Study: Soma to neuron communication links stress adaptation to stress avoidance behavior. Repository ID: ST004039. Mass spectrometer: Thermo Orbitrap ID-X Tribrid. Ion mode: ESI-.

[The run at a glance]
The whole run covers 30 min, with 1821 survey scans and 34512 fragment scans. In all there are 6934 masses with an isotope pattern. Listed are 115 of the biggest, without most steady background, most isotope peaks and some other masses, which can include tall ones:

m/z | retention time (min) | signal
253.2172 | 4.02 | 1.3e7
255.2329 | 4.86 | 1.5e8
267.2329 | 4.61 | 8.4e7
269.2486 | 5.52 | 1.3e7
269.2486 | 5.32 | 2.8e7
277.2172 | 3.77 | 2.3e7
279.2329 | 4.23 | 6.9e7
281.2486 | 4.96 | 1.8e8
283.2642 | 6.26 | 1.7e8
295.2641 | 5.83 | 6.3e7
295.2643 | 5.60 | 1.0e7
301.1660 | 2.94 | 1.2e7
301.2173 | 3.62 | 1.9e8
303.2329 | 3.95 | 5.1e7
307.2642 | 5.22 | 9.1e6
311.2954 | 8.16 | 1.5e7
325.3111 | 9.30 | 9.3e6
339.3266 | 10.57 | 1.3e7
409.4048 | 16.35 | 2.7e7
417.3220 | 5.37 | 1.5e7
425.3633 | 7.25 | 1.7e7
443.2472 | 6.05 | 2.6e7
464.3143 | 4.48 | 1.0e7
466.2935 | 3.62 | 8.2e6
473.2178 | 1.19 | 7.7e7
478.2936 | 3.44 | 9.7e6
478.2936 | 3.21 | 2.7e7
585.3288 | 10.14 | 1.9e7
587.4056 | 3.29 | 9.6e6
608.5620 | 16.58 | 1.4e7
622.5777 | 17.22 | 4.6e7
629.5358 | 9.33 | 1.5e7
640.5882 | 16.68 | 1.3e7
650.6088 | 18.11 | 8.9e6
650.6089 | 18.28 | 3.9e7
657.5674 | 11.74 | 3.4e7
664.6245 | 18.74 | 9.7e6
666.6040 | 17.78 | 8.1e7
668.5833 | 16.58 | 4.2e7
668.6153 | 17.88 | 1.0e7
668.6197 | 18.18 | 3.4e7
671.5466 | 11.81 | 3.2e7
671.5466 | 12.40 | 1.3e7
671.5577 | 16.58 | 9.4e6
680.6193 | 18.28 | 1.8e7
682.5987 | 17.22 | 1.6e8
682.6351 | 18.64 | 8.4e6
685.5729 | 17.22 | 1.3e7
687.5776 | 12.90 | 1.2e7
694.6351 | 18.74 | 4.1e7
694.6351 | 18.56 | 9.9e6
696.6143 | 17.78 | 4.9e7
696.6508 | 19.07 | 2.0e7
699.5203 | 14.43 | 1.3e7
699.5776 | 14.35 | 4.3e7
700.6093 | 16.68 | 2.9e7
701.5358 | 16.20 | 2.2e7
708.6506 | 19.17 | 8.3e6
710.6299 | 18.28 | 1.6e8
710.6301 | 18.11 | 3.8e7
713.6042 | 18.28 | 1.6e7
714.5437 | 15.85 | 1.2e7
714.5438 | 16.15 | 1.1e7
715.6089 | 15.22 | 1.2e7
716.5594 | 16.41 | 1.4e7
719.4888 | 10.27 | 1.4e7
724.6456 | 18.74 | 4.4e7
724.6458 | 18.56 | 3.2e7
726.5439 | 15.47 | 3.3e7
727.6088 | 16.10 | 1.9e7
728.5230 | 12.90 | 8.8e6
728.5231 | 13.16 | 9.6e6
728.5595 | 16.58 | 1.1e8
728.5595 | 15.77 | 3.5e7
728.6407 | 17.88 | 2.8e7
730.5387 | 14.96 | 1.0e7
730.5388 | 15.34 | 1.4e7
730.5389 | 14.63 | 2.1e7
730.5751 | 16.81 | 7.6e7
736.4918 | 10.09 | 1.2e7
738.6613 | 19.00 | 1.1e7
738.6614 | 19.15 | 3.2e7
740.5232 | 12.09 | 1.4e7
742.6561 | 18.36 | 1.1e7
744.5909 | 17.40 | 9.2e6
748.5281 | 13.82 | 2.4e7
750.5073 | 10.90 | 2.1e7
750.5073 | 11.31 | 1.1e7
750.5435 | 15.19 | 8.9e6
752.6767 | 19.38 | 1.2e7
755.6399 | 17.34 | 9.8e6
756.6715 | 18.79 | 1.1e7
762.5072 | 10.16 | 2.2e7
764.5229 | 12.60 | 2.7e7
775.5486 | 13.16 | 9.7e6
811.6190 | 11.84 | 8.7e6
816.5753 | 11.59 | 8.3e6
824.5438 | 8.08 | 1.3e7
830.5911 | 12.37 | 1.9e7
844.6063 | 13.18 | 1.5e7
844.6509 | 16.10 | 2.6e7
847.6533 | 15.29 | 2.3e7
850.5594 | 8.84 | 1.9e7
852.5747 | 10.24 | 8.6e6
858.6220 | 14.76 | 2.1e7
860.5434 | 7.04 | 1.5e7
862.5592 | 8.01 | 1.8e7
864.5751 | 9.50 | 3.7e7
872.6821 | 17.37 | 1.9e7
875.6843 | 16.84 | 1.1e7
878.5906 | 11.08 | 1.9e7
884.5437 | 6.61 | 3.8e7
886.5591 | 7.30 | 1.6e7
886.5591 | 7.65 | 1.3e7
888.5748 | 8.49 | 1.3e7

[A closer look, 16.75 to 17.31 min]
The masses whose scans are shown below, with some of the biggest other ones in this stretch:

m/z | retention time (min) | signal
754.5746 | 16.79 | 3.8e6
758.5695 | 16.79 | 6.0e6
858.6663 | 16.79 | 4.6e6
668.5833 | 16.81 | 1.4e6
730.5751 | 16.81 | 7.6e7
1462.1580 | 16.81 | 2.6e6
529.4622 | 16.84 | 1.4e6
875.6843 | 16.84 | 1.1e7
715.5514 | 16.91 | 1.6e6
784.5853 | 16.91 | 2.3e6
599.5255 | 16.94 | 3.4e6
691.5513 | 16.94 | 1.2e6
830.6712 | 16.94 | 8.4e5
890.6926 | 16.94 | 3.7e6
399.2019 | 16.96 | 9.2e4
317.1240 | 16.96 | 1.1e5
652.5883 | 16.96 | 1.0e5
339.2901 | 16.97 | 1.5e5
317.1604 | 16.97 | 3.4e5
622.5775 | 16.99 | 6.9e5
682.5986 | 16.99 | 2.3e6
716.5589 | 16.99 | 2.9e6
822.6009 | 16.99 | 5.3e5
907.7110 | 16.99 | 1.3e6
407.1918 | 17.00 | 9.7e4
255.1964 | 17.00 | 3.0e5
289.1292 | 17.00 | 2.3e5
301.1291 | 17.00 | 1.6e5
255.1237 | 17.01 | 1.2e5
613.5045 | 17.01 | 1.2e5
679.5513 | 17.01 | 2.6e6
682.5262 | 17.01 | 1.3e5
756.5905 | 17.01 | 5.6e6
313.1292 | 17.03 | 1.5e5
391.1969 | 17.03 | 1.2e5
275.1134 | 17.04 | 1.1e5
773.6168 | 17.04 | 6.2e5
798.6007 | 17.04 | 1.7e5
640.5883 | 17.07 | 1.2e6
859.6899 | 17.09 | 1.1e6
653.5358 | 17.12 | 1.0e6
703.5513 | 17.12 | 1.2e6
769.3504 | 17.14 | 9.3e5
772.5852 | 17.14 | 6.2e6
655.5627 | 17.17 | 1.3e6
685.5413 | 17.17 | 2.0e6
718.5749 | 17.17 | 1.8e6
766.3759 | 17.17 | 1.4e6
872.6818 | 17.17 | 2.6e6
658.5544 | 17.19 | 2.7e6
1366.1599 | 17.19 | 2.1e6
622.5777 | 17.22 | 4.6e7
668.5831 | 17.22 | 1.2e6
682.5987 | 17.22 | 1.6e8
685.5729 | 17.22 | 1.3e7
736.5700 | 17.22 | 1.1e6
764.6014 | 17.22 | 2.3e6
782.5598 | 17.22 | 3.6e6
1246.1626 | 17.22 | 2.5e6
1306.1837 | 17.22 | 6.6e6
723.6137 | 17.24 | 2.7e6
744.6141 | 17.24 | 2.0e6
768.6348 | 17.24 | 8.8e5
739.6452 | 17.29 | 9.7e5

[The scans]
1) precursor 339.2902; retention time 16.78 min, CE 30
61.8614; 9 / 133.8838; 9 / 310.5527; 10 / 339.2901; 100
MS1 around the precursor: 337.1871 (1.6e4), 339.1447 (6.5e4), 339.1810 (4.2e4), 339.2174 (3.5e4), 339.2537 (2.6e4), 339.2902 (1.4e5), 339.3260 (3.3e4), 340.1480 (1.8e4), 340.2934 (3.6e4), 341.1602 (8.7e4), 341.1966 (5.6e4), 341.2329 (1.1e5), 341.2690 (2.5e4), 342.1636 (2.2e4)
Ion formula probably C21H39O3-. A better scan would help confirm this. The spectrum may be mixed.

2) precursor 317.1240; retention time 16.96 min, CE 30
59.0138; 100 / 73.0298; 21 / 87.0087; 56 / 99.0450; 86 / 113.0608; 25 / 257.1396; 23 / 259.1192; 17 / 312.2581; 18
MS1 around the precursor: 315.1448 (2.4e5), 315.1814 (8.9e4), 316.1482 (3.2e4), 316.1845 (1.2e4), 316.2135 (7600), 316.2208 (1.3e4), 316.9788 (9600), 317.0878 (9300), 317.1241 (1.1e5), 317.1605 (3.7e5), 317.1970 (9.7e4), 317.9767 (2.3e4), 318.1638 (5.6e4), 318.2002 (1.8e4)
Ion formula C14H21O8-; adduct and structure open.
Assigned peaks:
- 259.1192 = C12H19O6- (loss of C2H2O2)
- 113.0608 = C6H9O2-
- 99.0450 = C5H7O2-
- 87.0087 = C3H3O3-
- 73.0298 = C3H5O2-
- 59.0138 = C2H3O2-

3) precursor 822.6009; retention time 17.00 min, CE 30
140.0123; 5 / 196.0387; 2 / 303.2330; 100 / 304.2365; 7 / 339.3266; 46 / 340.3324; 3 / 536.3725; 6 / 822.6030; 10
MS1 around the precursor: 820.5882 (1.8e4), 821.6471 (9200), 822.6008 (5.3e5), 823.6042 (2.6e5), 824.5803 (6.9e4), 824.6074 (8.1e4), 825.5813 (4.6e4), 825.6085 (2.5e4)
[M-H]- of PE 20:4_22:0, C47H86NO8P (rule-based lipid annotation).
Assigned peaks:
- 822.6030 = C47H85NO8P- precursor
- 536.3725 = C27H55NO7P-
- 339.3266 = C22H43O2-
- 303.2330 = C20H31O2-
- 140.0123 = C2H7NO4P-

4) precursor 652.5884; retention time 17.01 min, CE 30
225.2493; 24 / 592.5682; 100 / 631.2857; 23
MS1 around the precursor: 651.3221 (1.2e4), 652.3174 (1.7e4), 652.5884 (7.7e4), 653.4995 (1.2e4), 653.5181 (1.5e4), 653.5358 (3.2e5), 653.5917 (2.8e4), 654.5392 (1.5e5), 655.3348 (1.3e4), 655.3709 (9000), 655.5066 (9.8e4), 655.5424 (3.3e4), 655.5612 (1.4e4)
Ion formula C40H78NO5-; adduct and structure open.
Assigned peaks:
- 592.5682 = C38H74NO3- (loss of C2H4O2)

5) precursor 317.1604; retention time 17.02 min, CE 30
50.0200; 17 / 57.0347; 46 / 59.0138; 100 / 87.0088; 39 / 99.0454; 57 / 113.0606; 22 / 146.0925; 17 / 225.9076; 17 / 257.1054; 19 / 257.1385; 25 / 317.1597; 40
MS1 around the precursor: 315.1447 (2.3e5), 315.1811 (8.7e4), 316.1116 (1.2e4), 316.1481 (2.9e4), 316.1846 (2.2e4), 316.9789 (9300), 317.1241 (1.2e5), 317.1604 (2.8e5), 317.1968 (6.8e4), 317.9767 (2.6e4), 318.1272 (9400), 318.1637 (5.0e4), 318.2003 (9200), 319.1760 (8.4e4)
Ion formula C15H25O7-; adduct and structure open.
Assigned peaks:
- 317.1597 = C15H25O7- precursor
- 257.1385 = C13H21O5- (loss of C2H4O2)
- 113.0606 = C6H9O2-
- 99.0454 = C5H7O2-
- 87.0088 = C3H3O3-
- 59.0138 = C2H3O2-
- 57.0347 = C3H5O-

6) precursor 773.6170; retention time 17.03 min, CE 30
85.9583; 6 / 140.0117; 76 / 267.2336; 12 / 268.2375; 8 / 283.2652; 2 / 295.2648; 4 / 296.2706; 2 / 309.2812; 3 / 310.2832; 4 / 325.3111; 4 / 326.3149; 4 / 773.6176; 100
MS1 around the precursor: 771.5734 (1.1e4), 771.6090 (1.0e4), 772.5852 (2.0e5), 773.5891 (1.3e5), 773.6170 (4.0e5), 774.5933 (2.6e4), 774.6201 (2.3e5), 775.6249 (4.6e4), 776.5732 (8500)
Likely formula C43H87N2O7P ([M-H]-, ion C43H86N2O7P-). Likely class: Organic phosphoric acids and derivatives.
Assigned peaks:
- 773.6176 = C43H86N2O7P- precursor
- 325.3111 = C21H41O2-
- 295.2648 = C19H35O2-
- 267.2336 = C17H31O2-
- 140.0117 = C2H7NO4P-

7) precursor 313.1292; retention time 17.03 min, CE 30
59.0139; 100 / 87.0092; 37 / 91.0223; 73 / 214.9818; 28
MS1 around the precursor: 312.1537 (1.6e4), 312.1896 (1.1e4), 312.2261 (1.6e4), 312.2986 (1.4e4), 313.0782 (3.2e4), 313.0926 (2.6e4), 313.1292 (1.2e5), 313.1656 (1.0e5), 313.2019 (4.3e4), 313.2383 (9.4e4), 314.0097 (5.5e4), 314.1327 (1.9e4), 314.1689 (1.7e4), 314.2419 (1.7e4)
Ion formula C15H21O7-; adduct and structure open. This ion alone may not settle the call.
Assigned peaks:
- 87.0092 = C3H3O3-
- 59.0139 = C2H3O2-

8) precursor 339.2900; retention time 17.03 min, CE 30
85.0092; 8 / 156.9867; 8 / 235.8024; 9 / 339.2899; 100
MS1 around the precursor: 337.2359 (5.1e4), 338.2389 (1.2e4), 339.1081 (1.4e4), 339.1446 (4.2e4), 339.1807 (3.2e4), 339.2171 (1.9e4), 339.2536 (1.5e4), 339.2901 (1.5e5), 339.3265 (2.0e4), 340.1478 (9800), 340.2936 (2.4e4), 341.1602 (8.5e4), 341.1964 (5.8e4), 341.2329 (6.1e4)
Ion formula probably C21H39O3-.

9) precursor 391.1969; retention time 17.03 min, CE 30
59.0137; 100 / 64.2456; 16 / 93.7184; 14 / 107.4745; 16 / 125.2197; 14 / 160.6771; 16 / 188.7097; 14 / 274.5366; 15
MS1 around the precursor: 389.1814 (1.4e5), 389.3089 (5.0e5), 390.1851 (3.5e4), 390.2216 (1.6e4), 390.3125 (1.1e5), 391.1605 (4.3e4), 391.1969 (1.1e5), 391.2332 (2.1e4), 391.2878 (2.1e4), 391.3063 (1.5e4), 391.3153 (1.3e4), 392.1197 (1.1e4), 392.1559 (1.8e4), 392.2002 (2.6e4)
Ion formula C18H31O9-; adduct and structure open. A better scan would help confirm this. Much of the strong signal is not assigned to this ion. The spectrum may be mixed.

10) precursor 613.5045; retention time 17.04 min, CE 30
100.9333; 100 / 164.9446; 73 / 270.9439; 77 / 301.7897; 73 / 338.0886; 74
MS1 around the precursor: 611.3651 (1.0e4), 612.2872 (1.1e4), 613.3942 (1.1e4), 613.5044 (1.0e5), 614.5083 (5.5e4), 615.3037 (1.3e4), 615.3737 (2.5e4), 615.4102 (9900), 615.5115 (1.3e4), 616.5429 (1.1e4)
Ion formula probably C36H69O7-. A better scan would help confirm this. Much of the strong signal is not assigned to this ion.

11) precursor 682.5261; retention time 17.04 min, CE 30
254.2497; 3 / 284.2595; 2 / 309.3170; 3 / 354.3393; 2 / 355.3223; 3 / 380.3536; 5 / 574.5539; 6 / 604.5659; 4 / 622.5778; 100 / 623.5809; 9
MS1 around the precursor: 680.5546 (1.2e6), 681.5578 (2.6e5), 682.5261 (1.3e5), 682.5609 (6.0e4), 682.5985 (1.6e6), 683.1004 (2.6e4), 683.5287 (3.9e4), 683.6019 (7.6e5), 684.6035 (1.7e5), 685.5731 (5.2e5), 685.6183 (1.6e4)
Reads as inorganic or metal-containing ion. The spectrum may be mixed.

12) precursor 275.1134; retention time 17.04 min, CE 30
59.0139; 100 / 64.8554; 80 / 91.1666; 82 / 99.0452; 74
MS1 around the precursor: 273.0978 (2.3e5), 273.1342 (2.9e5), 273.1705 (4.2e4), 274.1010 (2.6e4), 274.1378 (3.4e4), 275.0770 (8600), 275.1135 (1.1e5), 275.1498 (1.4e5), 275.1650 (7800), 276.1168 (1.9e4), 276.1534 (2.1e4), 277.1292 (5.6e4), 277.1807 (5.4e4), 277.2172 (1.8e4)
Ion formula probably C12H19O7-. The spectrum may be mixed.
Assigned peaks:
- 99.0452 = C5H7O2-
- 59.0139 = C2H3O2-

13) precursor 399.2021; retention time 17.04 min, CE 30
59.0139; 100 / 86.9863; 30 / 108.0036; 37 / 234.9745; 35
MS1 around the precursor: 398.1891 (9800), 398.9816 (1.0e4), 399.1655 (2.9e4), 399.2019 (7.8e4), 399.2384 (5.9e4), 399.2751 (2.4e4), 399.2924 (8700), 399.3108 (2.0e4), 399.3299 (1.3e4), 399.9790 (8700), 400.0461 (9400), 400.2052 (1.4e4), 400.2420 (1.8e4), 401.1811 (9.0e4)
Ion formula probably C20H31O8-. Much of the strong signal is not assigned to this ion. The spectrum may be mixed.

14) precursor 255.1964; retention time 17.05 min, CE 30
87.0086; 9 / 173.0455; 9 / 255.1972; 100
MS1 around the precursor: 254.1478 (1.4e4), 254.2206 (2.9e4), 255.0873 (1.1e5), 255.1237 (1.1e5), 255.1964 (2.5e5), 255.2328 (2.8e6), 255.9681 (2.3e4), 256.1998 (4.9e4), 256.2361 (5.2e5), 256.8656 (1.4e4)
Ion formula probably C15H27O3-. The spectrum may be mixed.

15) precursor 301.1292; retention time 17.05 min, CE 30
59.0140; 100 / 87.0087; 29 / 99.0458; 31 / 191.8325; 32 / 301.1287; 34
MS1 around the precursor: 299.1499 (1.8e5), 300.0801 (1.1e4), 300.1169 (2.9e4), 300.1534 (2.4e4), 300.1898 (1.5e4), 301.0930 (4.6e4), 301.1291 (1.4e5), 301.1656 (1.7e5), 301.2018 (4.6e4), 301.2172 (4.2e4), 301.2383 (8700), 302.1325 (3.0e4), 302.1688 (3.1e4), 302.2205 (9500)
Ion formula probably C14H21O7-. The spectrum may be mixed.
Assigned peaks:
- 301.1287 = C14H21O7- precursor
- 99.0458 = C5H7O2-
- 87.0087 = C3H3O3-
- 59.0140 = C2H3O2-

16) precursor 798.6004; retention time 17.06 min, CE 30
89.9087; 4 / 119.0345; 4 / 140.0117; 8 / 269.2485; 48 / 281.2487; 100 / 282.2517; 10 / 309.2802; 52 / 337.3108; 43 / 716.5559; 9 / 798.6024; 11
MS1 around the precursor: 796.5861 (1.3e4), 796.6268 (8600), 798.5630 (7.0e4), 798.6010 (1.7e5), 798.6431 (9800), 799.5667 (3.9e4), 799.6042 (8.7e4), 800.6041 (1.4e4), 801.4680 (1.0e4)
Lipid: PE 40:2 (C45H86NO8P, [M-H]-).
Assigned peaks:
- 798.6024 = C45H85NO8P- precursor
- 337.3108 = C22H41O2-
- 309.2802 = C20H37O2-
- 281.2487 = C18H33O2-
- 269.2485 = C17H33O2-
- 140.0117 = C2H7NO4P-

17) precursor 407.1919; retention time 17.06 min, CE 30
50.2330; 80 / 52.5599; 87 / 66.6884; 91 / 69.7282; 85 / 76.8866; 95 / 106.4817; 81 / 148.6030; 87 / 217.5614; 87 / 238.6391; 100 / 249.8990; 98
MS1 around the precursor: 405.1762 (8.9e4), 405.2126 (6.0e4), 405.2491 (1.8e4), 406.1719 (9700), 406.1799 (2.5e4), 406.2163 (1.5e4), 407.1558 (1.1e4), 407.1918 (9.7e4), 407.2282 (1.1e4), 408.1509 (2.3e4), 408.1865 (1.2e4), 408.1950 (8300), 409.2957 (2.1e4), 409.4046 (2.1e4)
Ion formula probably C18H31O10-. A better scan would help confirm this. Much of the strong signal is not assigned to this ion.

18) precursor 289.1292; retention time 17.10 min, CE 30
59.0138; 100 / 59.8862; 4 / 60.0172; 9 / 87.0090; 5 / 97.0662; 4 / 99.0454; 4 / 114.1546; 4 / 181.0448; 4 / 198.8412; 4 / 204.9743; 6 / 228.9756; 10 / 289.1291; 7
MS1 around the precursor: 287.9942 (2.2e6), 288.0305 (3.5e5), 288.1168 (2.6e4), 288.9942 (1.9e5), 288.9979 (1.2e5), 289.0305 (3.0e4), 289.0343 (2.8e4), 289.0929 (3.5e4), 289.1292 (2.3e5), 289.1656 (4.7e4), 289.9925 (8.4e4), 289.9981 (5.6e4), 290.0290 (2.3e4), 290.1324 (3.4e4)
Ion formula probably C13H21O7-. A better scan would help confirm this. The spectrum may be mixed.
Assigned peaks:
- 289.1291 = C13H21O7- precursor
- 99.0454 = C5H7O2-
- 97.0662 = C6H9O-
- 87.0090 = C3H3O3-
- 59.0138 = C2H3O2-

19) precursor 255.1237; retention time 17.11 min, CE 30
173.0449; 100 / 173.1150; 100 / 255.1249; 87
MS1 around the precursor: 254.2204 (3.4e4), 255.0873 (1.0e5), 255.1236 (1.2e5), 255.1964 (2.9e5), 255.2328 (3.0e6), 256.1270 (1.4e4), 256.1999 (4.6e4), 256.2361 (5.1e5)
Ion formula C13H19O5-; adduct and structure open. A better scan would help confirm this. The spectrum may be mixed.
Assigned peaks:
- 255.1249 = C13H19O5- precursor
- 173.0449 = C7H9O5- (loss of C6H10)

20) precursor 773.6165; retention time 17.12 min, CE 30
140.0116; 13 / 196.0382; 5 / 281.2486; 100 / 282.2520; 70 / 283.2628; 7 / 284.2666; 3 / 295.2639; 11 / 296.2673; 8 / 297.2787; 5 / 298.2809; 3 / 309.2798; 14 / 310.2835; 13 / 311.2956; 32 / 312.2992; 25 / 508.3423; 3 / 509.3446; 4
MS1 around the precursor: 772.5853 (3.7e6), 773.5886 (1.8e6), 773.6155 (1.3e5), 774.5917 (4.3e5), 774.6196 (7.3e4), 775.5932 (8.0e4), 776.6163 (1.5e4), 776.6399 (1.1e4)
Likely formula C43H87N2O7P ([M-H]-, ion C43H86N2O7P-). Likely class: Organic phosphoric acids and derivatives. A better scan would help confirm this. The spectrum may be mixed.
Assigned peaks:
- 311.2956 = C20H39O2-
- 309.2798 = C20H37O2-
- 295.2639 = C19H35O2-
- 281.2486 = C18H33O2-
- 196.0382 = C5H11NO5P-
- 140.0116 = C2H7NO4P-

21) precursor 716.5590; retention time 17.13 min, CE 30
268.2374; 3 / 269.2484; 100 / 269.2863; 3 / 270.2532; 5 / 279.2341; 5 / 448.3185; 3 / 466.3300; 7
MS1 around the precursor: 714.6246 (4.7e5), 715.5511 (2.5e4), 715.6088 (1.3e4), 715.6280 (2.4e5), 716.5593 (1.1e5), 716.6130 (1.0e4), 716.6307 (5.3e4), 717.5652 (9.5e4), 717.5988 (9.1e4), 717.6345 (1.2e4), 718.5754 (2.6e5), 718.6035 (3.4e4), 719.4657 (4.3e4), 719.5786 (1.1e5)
[M-H]- of PE O-35:1, C40H80NO7P.
Assigned peaks:
- 466.3300 = C23H49NO6P-
- 269.2484 = C17H33O2-

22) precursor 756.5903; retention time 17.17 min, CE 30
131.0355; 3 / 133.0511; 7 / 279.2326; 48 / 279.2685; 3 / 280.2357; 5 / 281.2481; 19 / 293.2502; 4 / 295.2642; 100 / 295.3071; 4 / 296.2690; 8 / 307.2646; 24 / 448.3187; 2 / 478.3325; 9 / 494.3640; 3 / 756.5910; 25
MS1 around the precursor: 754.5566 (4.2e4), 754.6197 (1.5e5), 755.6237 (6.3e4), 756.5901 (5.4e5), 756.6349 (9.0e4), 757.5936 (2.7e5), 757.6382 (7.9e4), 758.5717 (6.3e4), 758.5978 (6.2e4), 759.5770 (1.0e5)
Ion formula C43H83NO7P-; adduct and structure open. Likely class: Glycerophospholipids.
Assigned peaks:
- 756.5910 = C43H83NO7P- precursor
- 307.2646 = C20H35O2-
- 295.2642 = C19H35O2-
- 281.2481 = C18H33O2-
- 279.2326 = C18H31O2-
- 133.0511 = C5H9O4-

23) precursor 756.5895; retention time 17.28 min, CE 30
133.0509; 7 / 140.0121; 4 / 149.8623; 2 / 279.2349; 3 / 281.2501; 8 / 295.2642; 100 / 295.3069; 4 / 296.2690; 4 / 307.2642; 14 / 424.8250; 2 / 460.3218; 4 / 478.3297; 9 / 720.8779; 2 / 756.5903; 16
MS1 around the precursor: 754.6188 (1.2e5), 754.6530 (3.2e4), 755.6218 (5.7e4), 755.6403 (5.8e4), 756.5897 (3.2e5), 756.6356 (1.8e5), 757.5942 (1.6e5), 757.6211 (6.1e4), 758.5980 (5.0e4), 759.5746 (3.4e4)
Likely formula C43H84NO7P ([M-H]-, ion C43H83NO7P-).
Assigned peaks:
- 756.5903 = C43H83NO7P- precursor
- 478.3297 = C24H49NO6P-
- 307.2642 = C20H35O2-
- 295.2642 = C19H35O2-
- 140.0121 = C2H7NO4P-
- 133.0509 = C5H9O4-

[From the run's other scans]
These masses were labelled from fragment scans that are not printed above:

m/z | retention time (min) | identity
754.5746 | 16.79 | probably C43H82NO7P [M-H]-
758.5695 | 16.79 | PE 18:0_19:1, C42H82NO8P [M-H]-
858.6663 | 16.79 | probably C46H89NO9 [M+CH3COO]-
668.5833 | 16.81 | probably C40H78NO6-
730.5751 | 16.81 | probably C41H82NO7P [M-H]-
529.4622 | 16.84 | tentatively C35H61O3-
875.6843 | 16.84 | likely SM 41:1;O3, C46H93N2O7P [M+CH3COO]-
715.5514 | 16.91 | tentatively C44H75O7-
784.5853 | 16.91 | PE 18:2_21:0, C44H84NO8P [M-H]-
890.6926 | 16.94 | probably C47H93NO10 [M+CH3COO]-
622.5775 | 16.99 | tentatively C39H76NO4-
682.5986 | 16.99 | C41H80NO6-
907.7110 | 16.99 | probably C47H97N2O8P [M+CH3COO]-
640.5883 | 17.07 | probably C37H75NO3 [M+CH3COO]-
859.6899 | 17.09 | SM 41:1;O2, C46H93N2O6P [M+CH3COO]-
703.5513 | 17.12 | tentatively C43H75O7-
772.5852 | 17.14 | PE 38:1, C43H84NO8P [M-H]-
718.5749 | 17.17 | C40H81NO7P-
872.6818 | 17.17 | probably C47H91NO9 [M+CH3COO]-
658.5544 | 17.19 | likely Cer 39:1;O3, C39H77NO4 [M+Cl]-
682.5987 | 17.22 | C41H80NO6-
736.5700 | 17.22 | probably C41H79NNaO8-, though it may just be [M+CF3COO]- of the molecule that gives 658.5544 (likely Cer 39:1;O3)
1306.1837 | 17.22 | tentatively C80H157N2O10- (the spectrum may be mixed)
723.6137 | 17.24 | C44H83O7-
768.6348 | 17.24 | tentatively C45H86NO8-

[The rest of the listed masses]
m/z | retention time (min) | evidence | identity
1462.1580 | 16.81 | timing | probably [2M-H]- of the molecule that gives 730.5751 (C41H82NO7P)
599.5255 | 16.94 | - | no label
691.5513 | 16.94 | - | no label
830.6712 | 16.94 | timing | probably [M-H]- of the molecule that gives 890.6926 (C47H93NO10)
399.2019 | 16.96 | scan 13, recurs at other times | tentatively C20H31O8- (the spectrum may be mixed) (perhaps background, or a peak's tail)
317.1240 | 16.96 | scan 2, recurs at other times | C14H21O8- (perhaps background, or a peak's tail)
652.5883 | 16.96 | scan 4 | C40H78NO5-
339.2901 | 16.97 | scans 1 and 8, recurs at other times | tentatively C21H39O3- (the spectrum may be mixed) (perhaps background, or a peak's tail)
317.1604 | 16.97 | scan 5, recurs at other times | C15H25O7- (perhaps background, or a peak's tail)
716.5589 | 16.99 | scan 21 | PE O-35:1, C40H80NO7P [M-H]-
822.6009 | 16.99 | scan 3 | PE 20:4_22:0, C47H86NO8P [M-H]-
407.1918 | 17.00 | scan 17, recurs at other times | tentatively C18H31O10- (the spectrum may be mixed) (perhaps background, or a peak's tail)
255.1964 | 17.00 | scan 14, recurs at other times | tentatively C15H27O3- (the spectrum may be mixed) (perhaps background, or a peak's tail)
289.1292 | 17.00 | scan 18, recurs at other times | tentatively C13H21O7- (the spectrum may be mixed) (perhaps background, or a peak's tail)
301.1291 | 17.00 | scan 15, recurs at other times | tentatively C14H21O7- (the spectrum may be mixed) (perhaps background, or a peak's tail)
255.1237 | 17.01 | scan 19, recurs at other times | probably C13H19O5- (the spectrum may be mixed) (perhaps background, or a peak's tail)
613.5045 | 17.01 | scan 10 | tentatively C36H69O7- (the spectrum may be mixed)
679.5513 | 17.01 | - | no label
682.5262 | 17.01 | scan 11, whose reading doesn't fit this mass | no label
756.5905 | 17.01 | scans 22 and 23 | probably C43H84NO7P [M-H]-
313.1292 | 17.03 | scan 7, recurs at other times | probably C15H21O7- (perhaps background, or a peak's tail)
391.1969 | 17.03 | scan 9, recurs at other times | probably C18H31O9- (the spectrum may be mixed) (perhaps background, or a peak's tail)
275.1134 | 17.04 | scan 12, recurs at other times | tentatively C12H19O7- (the spectrum may be mixed) (perhaps background, or a peak's tail)
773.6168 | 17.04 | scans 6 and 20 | probably C43H87N2O7P [M-H]-
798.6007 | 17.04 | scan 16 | PE 40:2, C45H86NO8P [M-H]-
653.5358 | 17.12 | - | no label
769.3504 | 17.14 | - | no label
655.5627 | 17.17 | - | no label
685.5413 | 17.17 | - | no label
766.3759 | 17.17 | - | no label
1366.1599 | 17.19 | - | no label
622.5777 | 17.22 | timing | probably [M-H]- of the molecule that gives 658.5544 (likely Cer 39:1;O3)
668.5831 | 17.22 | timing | probably [M+HCOO]- of the molecule that gives 658.5544 (likely Cer 39:1;O3)
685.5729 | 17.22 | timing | probably [M+NO3]- of the molecule that gives 658.5544 (likely Cer 39:1;O3)
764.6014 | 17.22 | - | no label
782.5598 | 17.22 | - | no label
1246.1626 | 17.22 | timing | probably [2M-H]- of the molecule that gives 658.5544 (likely Cer 39:1;O3)
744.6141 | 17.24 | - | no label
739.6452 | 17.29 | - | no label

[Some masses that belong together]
- At 16.81 min, 2 masses probably come from one molecule, C41H82NO7P: 730.5751 [M-H]- and 1462.1580 [2M-H]-.
- At 16.94 min, 2 masses probably come from one molecule, C47H93NO10: 890.6926 [M+CH3COO]- and 830.6712 [M-H]-.
- At 17.19 min, 5 masses probably come from one molecule, likely Cer 39:1;O3 (C39H77NO4): 658.5544 [M+Cl]-, 622.5777 [M-H]-, 668.5831 [M+HCOO]-, 685.5729 [M+NO3]- and 1246.1626 [2M-H]-.